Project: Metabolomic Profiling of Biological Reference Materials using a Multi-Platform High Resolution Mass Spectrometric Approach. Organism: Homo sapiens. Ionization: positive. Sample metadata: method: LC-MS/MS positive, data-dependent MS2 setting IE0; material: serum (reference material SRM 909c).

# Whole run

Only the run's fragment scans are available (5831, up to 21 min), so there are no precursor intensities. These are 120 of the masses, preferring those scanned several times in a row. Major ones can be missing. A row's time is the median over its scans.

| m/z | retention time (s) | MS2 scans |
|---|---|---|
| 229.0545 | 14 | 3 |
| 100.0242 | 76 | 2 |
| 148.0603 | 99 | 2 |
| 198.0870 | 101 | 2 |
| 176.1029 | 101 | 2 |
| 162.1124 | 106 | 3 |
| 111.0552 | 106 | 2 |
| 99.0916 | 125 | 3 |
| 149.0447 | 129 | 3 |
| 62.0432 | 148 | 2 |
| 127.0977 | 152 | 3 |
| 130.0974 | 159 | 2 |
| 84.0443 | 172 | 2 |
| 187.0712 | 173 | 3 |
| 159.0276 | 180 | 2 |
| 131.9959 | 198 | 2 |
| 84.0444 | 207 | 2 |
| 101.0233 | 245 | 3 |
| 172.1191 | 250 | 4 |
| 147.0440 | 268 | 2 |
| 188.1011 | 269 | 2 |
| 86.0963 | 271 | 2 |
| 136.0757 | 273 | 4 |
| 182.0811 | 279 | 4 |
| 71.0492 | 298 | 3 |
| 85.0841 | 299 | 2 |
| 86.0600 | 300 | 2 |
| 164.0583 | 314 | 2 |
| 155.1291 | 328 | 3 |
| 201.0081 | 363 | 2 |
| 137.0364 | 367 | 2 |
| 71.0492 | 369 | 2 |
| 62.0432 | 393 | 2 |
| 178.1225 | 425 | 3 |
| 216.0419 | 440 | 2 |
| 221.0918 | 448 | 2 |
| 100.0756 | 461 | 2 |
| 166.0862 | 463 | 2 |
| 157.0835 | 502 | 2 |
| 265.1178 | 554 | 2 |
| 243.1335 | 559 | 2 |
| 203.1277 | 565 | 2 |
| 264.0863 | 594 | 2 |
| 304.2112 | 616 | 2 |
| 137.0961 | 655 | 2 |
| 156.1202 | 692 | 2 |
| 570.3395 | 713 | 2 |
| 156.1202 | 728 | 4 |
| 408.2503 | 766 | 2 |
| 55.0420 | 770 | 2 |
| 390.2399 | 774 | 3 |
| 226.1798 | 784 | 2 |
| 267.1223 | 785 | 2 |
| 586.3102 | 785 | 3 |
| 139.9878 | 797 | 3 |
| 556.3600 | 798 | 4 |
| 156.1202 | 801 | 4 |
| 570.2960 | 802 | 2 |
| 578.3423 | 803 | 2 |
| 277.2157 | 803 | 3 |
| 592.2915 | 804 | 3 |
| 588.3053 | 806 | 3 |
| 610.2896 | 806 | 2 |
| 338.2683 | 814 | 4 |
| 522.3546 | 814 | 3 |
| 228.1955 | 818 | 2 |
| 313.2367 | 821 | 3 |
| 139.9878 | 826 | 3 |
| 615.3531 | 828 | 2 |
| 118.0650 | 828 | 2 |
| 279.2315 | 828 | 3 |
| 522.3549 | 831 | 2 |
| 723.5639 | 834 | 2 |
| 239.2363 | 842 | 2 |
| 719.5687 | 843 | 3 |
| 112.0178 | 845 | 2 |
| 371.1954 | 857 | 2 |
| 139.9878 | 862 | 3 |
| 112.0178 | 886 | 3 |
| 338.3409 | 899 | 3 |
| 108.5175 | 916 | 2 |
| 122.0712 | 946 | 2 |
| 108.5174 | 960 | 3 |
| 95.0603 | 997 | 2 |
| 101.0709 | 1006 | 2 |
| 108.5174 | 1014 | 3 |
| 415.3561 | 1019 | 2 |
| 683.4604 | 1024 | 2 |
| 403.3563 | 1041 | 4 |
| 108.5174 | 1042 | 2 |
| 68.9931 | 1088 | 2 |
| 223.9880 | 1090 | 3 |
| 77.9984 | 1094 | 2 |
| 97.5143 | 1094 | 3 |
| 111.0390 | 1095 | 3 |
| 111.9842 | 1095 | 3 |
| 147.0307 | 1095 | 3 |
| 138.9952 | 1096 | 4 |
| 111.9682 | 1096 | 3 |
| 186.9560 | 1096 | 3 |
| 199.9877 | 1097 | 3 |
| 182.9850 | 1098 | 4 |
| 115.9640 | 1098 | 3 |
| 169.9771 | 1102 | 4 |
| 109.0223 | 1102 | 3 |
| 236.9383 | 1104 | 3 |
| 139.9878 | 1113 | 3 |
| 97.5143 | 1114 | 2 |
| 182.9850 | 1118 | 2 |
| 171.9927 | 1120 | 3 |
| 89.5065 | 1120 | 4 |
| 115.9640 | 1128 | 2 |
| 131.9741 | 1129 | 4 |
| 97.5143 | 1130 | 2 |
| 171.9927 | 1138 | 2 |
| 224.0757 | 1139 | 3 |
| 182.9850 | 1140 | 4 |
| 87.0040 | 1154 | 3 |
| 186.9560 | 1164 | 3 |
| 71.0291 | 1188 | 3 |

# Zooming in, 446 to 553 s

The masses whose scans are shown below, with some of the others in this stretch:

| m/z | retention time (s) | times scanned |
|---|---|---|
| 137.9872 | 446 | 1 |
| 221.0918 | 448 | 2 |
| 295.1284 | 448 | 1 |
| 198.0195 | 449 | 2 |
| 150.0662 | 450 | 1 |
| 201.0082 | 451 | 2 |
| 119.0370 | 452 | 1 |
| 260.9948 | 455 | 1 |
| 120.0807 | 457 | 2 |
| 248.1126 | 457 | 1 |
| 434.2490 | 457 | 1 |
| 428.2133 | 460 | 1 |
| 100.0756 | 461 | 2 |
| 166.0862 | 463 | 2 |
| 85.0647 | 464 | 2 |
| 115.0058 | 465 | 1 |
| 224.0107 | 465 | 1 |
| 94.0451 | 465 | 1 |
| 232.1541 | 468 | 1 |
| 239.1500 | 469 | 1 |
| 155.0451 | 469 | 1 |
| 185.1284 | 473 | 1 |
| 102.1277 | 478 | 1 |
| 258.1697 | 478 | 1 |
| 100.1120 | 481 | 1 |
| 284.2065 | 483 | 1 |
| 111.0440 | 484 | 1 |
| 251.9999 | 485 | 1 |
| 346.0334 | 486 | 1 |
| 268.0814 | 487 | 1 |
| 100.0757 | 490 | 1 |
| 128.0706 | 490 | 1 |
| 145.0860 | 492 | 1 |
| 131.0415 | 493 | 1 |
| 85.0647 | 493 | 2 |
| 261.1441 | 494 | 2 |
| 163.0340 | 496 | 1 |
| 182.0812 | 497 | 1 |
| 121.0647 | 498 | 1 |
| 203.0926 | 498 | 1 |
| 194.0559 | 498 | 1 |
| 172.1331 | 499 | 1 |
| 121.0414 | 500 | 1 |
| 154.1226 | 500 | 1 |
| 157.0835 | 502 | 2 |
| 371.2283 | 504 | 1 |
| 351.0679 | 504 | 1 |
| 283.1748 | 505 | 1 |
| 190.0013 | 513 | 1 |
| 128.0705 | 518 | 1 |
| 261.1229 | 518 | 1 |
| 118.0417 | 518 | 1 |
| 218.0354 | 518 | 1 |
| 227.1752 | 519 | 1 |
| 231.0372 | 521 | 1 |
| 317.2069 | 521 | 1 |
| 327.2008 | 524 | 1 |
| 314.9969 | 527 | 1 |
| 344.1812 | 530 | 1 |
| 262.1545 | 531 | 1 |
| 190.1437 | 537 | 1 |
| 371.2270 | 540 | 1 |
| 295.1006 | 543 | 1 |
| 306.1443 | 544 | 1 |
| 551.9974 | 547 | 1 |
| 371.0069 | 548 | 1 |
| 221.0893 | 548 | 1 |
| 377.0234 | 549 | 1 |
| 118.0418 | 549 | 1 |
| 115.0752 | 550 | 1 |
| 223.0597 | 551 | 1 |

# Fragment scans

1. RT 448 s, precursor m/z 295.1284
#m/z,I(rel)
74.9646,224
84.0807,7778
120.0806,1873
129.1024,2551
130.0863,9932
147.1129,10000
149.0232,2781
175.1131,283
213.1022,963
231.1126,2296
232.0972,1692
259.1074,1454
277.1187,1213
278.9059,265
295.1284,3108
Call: Tentatively 2-[(5-amino-1-carboxypentyl)carbamoyl]benzoic acid, NCCCCC(NC(=O)c1ccccc1C(=O)O)C(=O)O or a related isomer (C14H18N2O5, [M+H]+). (p = 0.50).
Structure candidates for C14H18N2O5 [M+H]+, most likely first:
2-[(5-amino-1-carboxypentyl)carbamoyl]benzoic acid, NCCCCC(NC(=O)c1ccccc1C(=O)O)C(=O)O 28%
2-[[(5S)-5-amino-5-carboxypentyl]carbamoyl]benzoic acid, NC(CCCCNC(=O)c1ccccc1C(=O)O)C(=O)O 13%
other 59%
Fragment ions:
84.0807 = C5H10N+
120.0806 = C8H10N+ (C6H9NO5 lost)
129.1024 = C6H13N2O+ (C8H6O4 lost)
130.0863 = C6H12NO2+ (C8H7NO3 lost)
147.1129 = C6H15N2O2+ (C8H4O3 lost)
149.0232 = C8H5O3+ (C6H14N2O2 lost)
213.1022 = C13H13N2O+
231.1126 = C13H15N2O2+ (CH2O2 + H2O lost)
232.0972 = C13H14NO3+ (CH5NO2 lost)
259.1074 = C14H15N2O3+ (2 H2O lost)
277.1187 = C14H17N2O4+ (H2O lost)
295.1284 = precursor

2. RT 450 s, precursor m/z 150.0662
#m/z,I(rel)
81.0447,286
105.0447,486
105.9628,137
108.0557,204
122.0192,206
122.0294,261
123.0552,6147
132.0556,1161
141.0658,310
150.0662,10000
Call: Ion C7H8N3O+, likely [M+H]+ of C7H7N3O; structure open. (p = 0.71).
Fragment ions:
81.0447 = C4H5N2+ (C3H3NO lost)
105.0447 = C6H5N2+ (CH3NO lost)
123.0552 = C6H7N2O+ (HCN lost)
132.0556 = C7H6N3+ (H2O lost)
150.0662 = precursor

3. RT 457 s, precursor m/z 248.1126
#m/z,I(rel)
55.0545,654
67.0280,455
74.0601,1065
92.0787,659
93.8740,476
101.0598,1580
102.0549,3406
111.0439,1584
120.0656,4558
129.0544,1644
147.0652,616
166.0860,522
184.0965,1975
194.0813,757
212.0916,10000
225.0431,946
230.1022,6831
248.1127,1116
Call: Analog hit: Glu-Thr | CC(O)C(N=C(O)C(N)CCC(=O)O)C(=O)O | [M+H]+ | delta -0.9952 | +CH -N. 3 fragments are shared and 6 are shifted. That gives C10H17NO6 ([M+H]+). The scaffold is a hypothesis.
Fragment ions:
55.0545 = C4H7+ (C6H11NO6 lost)
74.0601 = C3H8NO+ (C7H10O5 lost)
101.0598 = C5H9O2+ (C5H9NO4 lost)
102.0549 = C4H8NO2+ (C6H10O4 lost)
120.0656 = C4H10NO3+ (C6H8O3 lost)
129.0544 = C6H9O3+ (C4H9NO3 lost)
166.0860 = C9H12NO2+
184.0965 = C9H14NO3+ (CH2O2 + H2O lost)
194.0813 = C10H12NO3+ (3 H2O lost)
212.0916 = C10H14NO4+ (2 H2O lost)
230.1022 = C10H16NO5+ (H2O lost)
248.1127 = precursor

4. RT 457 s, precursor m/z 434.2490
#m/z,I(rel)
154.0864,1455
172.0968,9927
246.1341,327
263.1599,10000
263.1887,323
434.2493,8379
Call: By mass alone: 172.0968 C8H14NO3+, 154.0864 C8H12NO2+. Tentative formulas, best first: C19H36N3O8+, score 0.45.

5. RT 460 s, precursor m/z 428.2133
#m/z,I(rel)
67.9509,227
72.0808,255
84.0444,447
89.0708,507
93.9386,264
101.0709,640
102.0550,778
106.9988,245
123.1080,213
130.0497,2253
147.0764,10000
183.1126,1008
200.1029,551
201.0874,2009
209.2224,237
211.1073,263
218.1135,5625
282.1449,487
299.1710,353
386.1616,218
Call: Ion C18H30N5O7+, likely [M+H]+ of C18H29N5O7; structure open. (p = 1.00). Likely class: Polypeptides.
Structure candidates for C18H29N5O7 [M+H]+, most likely first:
CC(NC(=O)C(NC(=O)C1CCC(=O)N1)C(C)C)C(=O)NC(CCC(N)=O)C(=O)O (in silico) 14%
other 86%
Fragment ions:
84.0444 = C4H6NO+
89.0708 = C3H9N2O+
101.0709 = C4H9N2O+
102.0550 = C4H8NO2+
130.0497 = C5H8NO3+
147.0764 = C5H11N2O3+
183.1126 = C9H15N2O2+
200.1029 = C8H14N3O3+
201.0874 = C8H13N2O4+
218.1135 = C8H16N3O4+
282.1449 = C13H20N3O4+ (C5H10N2O3 lost)

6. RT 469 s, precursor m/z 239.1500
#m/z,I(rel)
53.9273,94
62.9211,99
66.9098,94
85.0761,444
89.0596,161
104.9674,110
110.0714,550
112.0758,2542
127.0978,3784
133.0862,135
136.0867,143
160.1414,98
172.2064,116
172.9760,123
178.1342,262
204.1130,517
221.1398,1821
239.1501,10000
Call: Composition C11H19N4O2+; not identified further. (p = 0.96).
Fragment ions:
85.0761 = C4H9N2+ (C7H10N2O2 lost)
110.0714 = C5H8N3+ (C6H11NO2 lost)
112.0758 = C6H10NO+ (C5H9N3O lost)
127.0978 = C5H11N4+ (C6H8O2 lost)
178.1342 = C10H16N3+ (CH3NO2 lost)
204.1130 = C11H14N3O+ (H2O + NH3 lost)
239.1501 = precursor

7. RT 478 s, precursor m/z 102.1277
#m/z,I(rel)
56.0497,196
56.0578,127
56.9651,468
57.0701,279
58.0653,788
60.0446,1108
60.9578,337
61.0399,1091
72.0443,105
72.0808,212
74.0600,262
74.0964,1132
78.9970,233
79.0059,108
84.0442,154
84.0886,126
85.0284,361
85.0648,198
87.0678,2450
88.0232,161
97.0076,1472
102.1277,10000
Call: Ion C6H16N+, likely [M+H]+ of C6H15N; structure open.

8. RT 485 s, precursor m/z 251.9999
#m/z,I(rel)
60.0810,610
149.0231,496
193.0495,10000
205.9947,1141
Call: Best ion formula, uncertain: C9H10Cl2NO3+. The selected precursor is its M+2 isotope peak.

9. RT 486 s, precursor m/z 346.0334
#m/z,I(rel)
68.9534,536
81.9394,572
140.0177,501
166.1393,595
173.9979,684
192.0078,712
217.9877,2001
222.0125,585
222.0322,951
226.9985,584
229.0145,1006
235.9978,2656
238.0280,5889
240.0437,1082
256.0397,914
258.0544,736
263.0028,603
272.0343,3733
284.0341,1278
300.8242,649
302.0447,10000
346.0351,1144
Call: Losses from the precursor: CO2 to 302.0447, C2H2O3 to 272.0343. Tentative formulas, best first: C11H12N3O8S+, score 0.55. The first would be C11H11N3O8S as [M+H]+. Assuming C11H12N3O8S+: fragments: 302.0447 C10H12N3O6S+, 284.0341 C10H10N3O5S+, 272.0343 C9H10N3O5S+, 258.0544 C9H12N3O4S+, 240.0437 C9H10N3O3S+, 238.0280 C9H8N3O3S+, 235.9978 C5H6N3O6S+, 222.0322 C9H8N3O2S+, 192.0078 C4H6N3O4S+.

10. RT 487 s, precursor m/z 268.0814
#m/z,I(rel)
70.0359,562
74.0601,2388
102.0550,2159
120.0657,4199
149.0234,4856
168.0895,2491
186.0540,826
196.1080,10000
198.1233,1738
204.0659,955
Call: By mass alone: 120.0657 C4H10NO3+, 102.0550 C4H8NO2+, 74.0601 C3H8NO+.

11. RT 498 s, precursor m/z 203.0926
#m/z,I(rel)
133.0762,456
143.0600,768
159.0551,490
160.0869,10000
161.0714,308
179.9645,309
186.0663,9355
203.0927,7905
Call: Composition C10H11N4O+; not identified further. (p = 1.00).
Fragment ions:
133.0762 = C8H9N2+ (C2H2N2O lost)
143.0600 = C9H7N2+ (CH4N2O lost)
159.0551 = C9H7N2O+ (CH4N2 lost)
160.0869 = C9H10N3+ (HNCO lost)
186.0663 = C10H8N3O+ (NH3 lost)
203.0927 = precursor

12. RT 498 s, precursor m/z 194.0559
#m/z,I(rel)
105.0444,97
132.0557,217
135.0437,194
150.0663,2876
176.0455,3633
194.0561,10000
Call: Ion C8H8N3O3+, likely [M+H]+ of C8H7N3O3; structure open. (p = 0.95).
Fragment ions:
132.0557 = C7H6N3+ (CH2O3 lost)
150.0663 = C7H8N3O+ (CO2 lost)
176.0455 = C8H6N3O2+ (H2O lost)
194.0561 = precursor

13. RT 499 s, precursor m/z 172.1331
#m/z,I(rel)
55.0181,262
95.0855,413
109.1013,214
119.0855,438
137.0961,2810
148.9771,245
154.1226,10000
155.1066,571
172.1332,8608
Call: [M+H]+ of gabapentin (C9H17NO2); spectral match. NCC1(CC(=O)O)CCCCC1. Compound class: Organic acids and derivatives > Carboxylic acids and derivatives.
Fragment ions:
55.0181 = C3H3O+ (C6H15NO lost)
95.0855 = C7H11+ (C2H7NO2 lost)
109.1013 = C8H13+ (CH5NO2 lost)
119.0855 = C9H11+ (2 H2O + NH3 lost)
137.0961 = C9H13O+ (H2O + NH3 lost)
154.1226 = C9H16NO+ (H2O lost)
155.1066 = C9H15O2+ (NH3 lost)
172.1332 = precursor

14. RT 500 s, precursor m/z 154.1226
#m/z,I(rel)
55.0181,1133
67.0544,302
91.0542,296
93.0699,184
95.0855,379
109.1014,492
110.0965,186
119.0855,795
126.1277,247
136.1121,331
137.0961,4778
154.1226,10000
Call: Appears at about the same time as scan 13, and together they fit one molecule, C9H17NO2, as [M+H]+ there and [M+H-H2O]+ here. So this ion is probably C9H16NO+.
Fragment ions:
55.0181 = C3H3O+ (C6H13N lost)
67.0544 = C5H7+ (C4H9NO lost)
91.0542 = C7H7+
95.0855 = C7H11+ (C2H5NO lost)
109.1014 = C8H13+ (CH3NO lost)
119.0855 = C9H11+ (H2O + NH3 lost)
126.1277 = C8H16N+ (CO lost)
136.1121 = C9H14N+ (H2O lost)
137.0961 = C9H13O+ (NH3 lost)
154.1226 = precursor

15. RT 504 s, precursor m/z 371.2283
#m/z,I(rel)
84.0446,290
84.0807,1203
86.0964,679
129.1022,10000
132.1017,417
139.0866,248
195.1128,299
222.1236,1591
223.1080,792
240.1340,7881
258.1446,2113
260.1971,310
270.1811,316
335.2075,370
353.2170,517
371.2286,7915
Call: Composition C17H31N4O5+; not identified further. (p = 1.00).
Structure candidates, most likely first:
Glu-Lys-Leu, CC(C)CC(NC(=O)C(CCCCN)NC(=O)C(N)CCC(=O)O)C(=O)O as [M+H-H2O]+ 6%
CC(C)CC(NC(=O)C(CCCCN)NC(=O)C1CCC(=O)N1)C(=O)O as [M+H]+ (in silico) 4%
Glu-Lys-Ile, CCC(C)C(NC(=O)C(CCCCN)NC(=O)C(N)CCC(=O)O)C(=O)O as [M+H-H2O]+ 4%
other 86%
Fragment ions:
84.0807 = C5H10N+
86.0964 = C5H12N+
129.1022 = C6H13N2O+
132.1017 = C6H14NO2+
222.1236 = C11H16N3O2+ (C6H15NO3 lost)
223.1080 = C11H15N2O3+ (C6H16N2O2 lost)
240.1340 = C11H18N3O3+ (C6H13NO2 lost)
258.1446 = C11H20N3O4+ (C6H11NO lost)
353.2170 = C17H29N4O4+ (H2O lost)
371.2286 = precursor

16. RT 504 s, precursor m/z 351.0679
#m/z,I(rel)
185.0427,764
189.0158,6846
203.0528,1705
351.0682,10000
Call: Best ion formula, uncertain: C14H16NaO9+. (p = 0.79).
Structure candidates for C14H16O9 [M+Na]+, most likely first:
O=C1OCc2cc(O)cc(OC3OC(CO)C(O)C(O)C3O)c21 11%
O=C1Cc2ccc(OC3OC(CO)C(O)C(O)C3O)c(O)c2O1 7%
other 82%
Fragment ions:
185.0427 = C6H10NaO5+ (C8H6O4 lost)
189.0158 = C8H6NaO4+ (C6H10O5 lost)
203.0528 = C6H12NaO6+ (C8H4O3 lost)
351.0682 = precursor

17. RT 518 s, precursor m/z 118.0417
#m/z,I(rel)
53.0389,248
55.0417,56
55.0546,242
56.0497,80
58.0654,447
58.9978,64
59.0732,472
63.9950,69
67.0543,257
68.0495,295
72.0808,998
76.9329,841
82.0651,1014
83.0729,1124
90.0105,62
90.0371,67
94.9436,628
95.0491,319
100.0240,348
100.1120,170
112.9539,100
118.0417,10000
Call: Composition C5H9ClN+; not identified further. Possibly formed in the source. (p = 0.91).
Fragment ions:
53.0389 = C4H5+ (CH4ClN lost)
55.0546 = C4H7+ (CH2ClN lost)
56.0497 = C3H6N+ (C2H3Cl lost)
58.0654 = C3H8N+ (C2HCl lost)
63.9950 = CH3ClN+ (C4H6 lost)
67.0543 = C5H7+ (H2ClN lost)
68.0495 = C4H6N+ (CH3Cl lost)
82.0651 = C5H8N+ (HCl lost)
90.0105 = C3H5ClN+ (C2H4 lost)
118.0417 = precursor

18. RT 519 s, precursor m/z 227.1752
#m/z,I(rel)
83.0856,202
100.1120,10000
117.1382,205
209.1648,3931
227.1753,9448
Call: Composition C12H23N2O2+; not identified further. (p = 1.00).
Fragment ions:
100.1120 = C6H14N+ (C6H9NO2 lost)
209.1648 = C12H21N2O+ (H2O lost)
227.1753 = precursor

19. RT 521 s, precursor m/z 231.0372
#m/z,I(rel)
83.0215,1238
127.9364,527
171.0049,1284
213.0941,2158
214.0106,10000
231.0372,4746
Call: Losses from the precursor: NH3 to 214.0106. Tentative formulas, best first: C9H8N2NaO4+, score 0.52; C4H12N2O7P+, score 0.38. The first would be C9H8N2O4 as [M+Na]+.

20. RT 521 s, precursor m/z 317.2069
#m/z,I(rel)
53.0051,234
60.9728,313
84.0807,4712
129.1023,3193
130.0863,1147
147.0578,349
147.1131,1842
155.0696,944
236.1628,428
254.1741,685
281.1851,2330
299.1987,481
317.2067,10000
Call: Ion C15H29N2O5+, likely [M+H]+ of C15H28N2O5; structure open. (p = 0.94). Likely class: Carboxylic acids and derivatives.
Structure candidates for C15H28N2O5 [M+H]+, most likely first:
9-[[(1S)-5-amino-1-carboxypentyl]amino]-9-oxononanoic acid, NCCCCC(NC(=O)CCCCCCCC(=O)O)C(=O)O (in silico) 17%
9-[[(5S)-5-amino-5-carboxypentyl]amino]-9-oxononanoic acid, NC(CCCCNC(=O)CCCCCCCC(=O)O)C(=O)O 11%
other 72%
Fragment ions:
84.0807 = C5H10N+
129.1023 = C6H13N2O+ (C9H16O4 lost)
130.0863 = C6H12NO2+ (C9H17NO3 lost)
147.1131 = C6H15N2O2+ (C9H14O3 lost)
155.0696 = C8H11O3+ (C7H18N2O2 lost)
254.1741 = C14H24NO3+ (CH5NO2 lost)
281.1851 = C15H25N2O3+ (2 H2O lost)
317.2067 = precursor

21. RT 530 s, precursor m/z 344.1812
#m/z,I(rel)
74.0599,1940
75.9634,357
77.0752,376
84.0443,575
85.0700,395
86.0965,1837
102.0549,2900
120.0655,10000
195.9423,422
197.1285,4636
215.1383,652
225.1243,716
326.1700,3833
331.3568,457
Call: Composition C15H26N3O6+; not identified further. (p = 1.00).
Fragment ions:
74.0599 = C3H8NO+
84.0443 = C4H6NO+
86.0965 = C5H12N+
102.0549 = C4H8NO2+
120.0655 = C4H10NO3+
197.1285 = C10H17N2O2+ (C5H9NO4 lost)
215.1383 = C10H19N2O3+ (C5H7NO3 lost)
326.1700 = C15H24N3O5+ (H2O lost)

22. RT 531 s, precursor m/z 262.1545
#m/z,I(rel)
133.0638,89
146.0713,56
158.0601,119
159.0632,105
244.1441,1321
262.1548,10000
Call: Ion C14H20N3O2+, likely [M+H]+ of C14H19N3O2; structure open. (p = 0.71).
Fragment ions:
133.0638 = C9H9O+ (C5H11N3O lost)
146.0713 = C8H8N3+ (C6H12O2 lost)
158.0601 = C10H8NO+ (C4H12N2O lost)
244.1441 = C14H18N3O+ (H2O lost)
262.1548 = precursor

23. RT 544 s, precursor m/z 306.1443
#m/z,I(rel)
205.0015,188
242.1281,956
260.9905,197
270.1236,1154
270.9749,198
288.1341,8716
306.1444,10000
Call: Best ion formula, uncertain: C15H20N3O4+. (p = 0.68).
Structure candidates for C15H19N3O4 [M+H]+, most likely first:
Abunidazole, Cn1c([N+](=O)[O-])cnc1C(O)c1cc(C(C)(C)C)ccc1O 12%
other 88%
Fragment ions:
242.1281 = C14H16N3O+ (CH2O2 + H2O lost)
270.1236 = C15H16N3O2+ (2 H2O lost)
288.1341 = C15H18N3O3+ (H2O lost)
306.1444 = precursor

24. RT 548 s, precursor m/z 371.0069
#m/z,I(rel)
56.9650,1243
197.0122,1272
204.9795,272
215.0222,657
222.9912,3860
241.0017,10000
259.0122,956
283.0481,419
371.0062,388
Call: Reads as metal adduct ion. (p = 0.71)

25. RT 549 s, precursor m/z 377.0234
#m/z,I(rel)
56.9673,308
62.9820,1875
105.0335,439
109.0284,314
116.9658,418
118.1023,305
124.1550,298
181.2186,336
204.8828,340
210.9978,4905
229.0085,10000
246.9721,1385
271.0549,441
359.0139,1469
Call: Losses from the precursor: H2O to 359.0139. Tentative formulas, best first: C15H9N2O10+, score 0.16.

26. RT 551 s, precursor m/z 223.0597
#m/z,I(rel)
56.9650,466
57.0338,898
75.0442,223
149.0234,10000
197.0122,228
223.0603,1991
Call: Best ion formula, uncertain: C11H11O5+. (p = 0.65).
Fragment ions:
57.0338 = C3H5O+ (C8H6O4 lost)
149.0234 = C8H5O3+ (C3H6O2 lost)
223.0603 = precursor

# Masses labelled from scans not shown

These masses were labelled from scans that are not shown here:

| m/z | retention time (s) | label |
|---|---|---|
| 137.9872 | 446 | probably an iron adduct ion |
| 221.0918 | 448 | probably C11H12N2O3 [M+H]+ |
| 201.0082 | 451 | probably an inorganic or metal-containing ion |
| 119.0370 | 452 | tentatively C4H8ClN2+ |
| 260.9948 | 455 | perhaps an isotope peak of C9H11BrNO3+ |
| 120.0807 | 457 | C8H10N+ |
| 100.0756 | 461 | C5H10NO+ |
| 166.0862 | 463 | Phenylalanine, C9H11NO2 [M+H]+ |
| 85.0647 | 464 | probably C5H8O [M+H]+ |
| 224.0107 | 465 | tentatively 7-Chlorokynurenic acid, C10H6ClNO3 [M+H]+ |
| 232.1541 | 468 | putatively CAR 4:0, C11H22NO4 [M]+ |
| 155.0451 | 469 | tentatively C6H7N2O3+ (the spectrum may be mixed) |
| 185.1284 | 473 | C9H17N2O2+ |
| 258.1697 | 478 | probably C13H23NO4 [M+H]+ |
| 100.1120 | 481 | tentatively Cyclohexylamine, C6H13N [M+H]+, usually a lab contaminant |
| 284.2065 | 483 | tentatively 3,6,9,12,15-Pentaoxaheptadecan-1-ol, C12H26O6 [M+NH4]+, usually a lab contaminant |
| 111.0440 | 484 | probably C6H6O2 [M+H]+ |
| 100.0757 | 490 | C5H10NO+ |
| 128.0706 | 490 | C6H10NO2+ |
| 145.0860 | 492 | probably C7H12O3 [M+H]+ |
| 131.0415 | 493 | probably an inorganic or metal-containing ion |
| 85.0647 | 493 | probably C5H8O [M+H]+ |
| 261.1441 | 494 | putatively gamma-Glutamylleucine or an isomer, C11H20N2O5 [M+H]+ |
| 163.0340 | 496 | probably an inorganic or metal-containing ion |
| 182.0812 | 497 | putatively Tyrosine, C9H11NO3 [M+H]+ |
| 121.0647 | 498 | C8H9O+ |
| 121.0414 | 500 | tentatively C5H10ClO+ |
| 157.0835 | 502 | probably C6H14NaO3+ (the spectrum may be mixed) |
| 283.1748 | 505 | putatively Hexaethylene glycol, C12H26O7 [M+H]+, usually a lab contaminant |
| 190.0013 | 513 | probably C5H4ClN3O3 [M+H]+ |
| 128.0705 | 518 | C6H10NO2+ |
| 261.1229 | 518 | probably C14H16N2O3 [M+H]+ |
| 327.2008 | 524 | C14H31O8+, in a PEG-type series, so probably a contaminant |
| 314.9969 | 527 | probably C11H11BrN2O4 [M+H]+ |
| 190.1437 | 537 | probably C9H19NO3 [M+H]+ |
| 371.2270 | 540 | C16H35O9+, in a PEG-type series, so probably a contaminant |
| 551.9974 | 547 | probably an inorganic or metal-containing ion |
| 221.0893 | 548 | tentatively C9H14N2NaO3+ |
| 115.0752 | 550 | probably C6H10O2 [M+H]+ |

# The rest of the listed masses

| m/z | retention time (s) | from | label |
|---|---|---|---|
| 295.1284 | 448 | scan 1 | tentatively 2-[(5-amino-1-carboxypentyl)carbamoyl]benzoic acid or an isomer, C14H18N2O5 [M+H]+ |
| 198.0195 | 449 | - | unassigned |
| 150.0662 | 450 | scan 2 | probably C7H7N3O [M+H]+ |
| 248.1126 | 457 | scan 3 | probably C10H17NO6 [M+H]+ |
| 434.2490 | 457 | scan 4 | unassigned |
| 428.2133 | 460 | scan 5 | probably C18H29N5O7 [M+H]+ |
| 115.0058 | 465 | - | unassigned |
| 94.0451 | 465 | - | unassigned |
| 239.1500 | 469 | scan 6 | C11H19N4O2+ |
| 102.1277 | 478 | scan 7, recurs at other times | probably C6H15N [M+H]+ (perhaps background, or a peak's tail) |
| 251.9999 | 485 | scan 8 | perhaps an isotope peak of C9H10Cl2NO3+ |
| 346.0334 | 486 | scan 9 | unassigned |
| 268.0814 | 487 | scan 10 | unassigned |
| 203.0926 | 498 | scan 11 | C10H11N4O+ |
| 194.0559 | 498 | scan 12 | probably C8H7N3O3 [M+H]+ |
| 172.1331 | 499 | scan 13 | putatively gabapentin, C9H17NO2 [M+H]+ |
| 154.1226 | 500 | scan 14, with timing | probably [M+H-H2O]+ of the molecule that gives 172.1331 (putatively gabapentin) |
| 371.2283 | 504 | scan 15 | C17H31N4O5+ |
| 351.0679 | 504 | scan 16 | tentatively C14H16NaO9+ |
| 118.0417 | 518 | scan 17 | probably C5H9ClN+ |
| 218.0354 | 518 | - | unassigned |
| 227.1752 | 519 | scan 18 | C12H23N2O2+ |
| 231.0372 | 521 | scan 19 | unassigned |
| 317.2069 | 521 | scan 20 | probably C15H28N2O5 [M+H]+ |
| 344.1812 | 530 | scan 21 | C15H26N3O6+ |
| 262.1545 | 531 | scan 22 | probably C14H19N3O2 [M+H]+ |
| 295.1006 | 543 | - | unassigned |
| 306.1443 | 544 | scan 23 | tentatively C15H20N3O4+ |
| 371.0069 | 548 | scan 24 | probably a metal adduct ion |
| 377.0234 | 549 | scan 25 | unassigned |
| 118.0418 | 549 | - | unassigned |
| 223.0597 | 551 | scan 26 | tentatively C11H11O5+ |

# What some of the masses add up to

- At 499 s, 2 masses probably come from one molecule, putatively gabapentin (C9H17NO2): 172.1331 [M+H]+ and 154.1226 [M+H-H2O]+.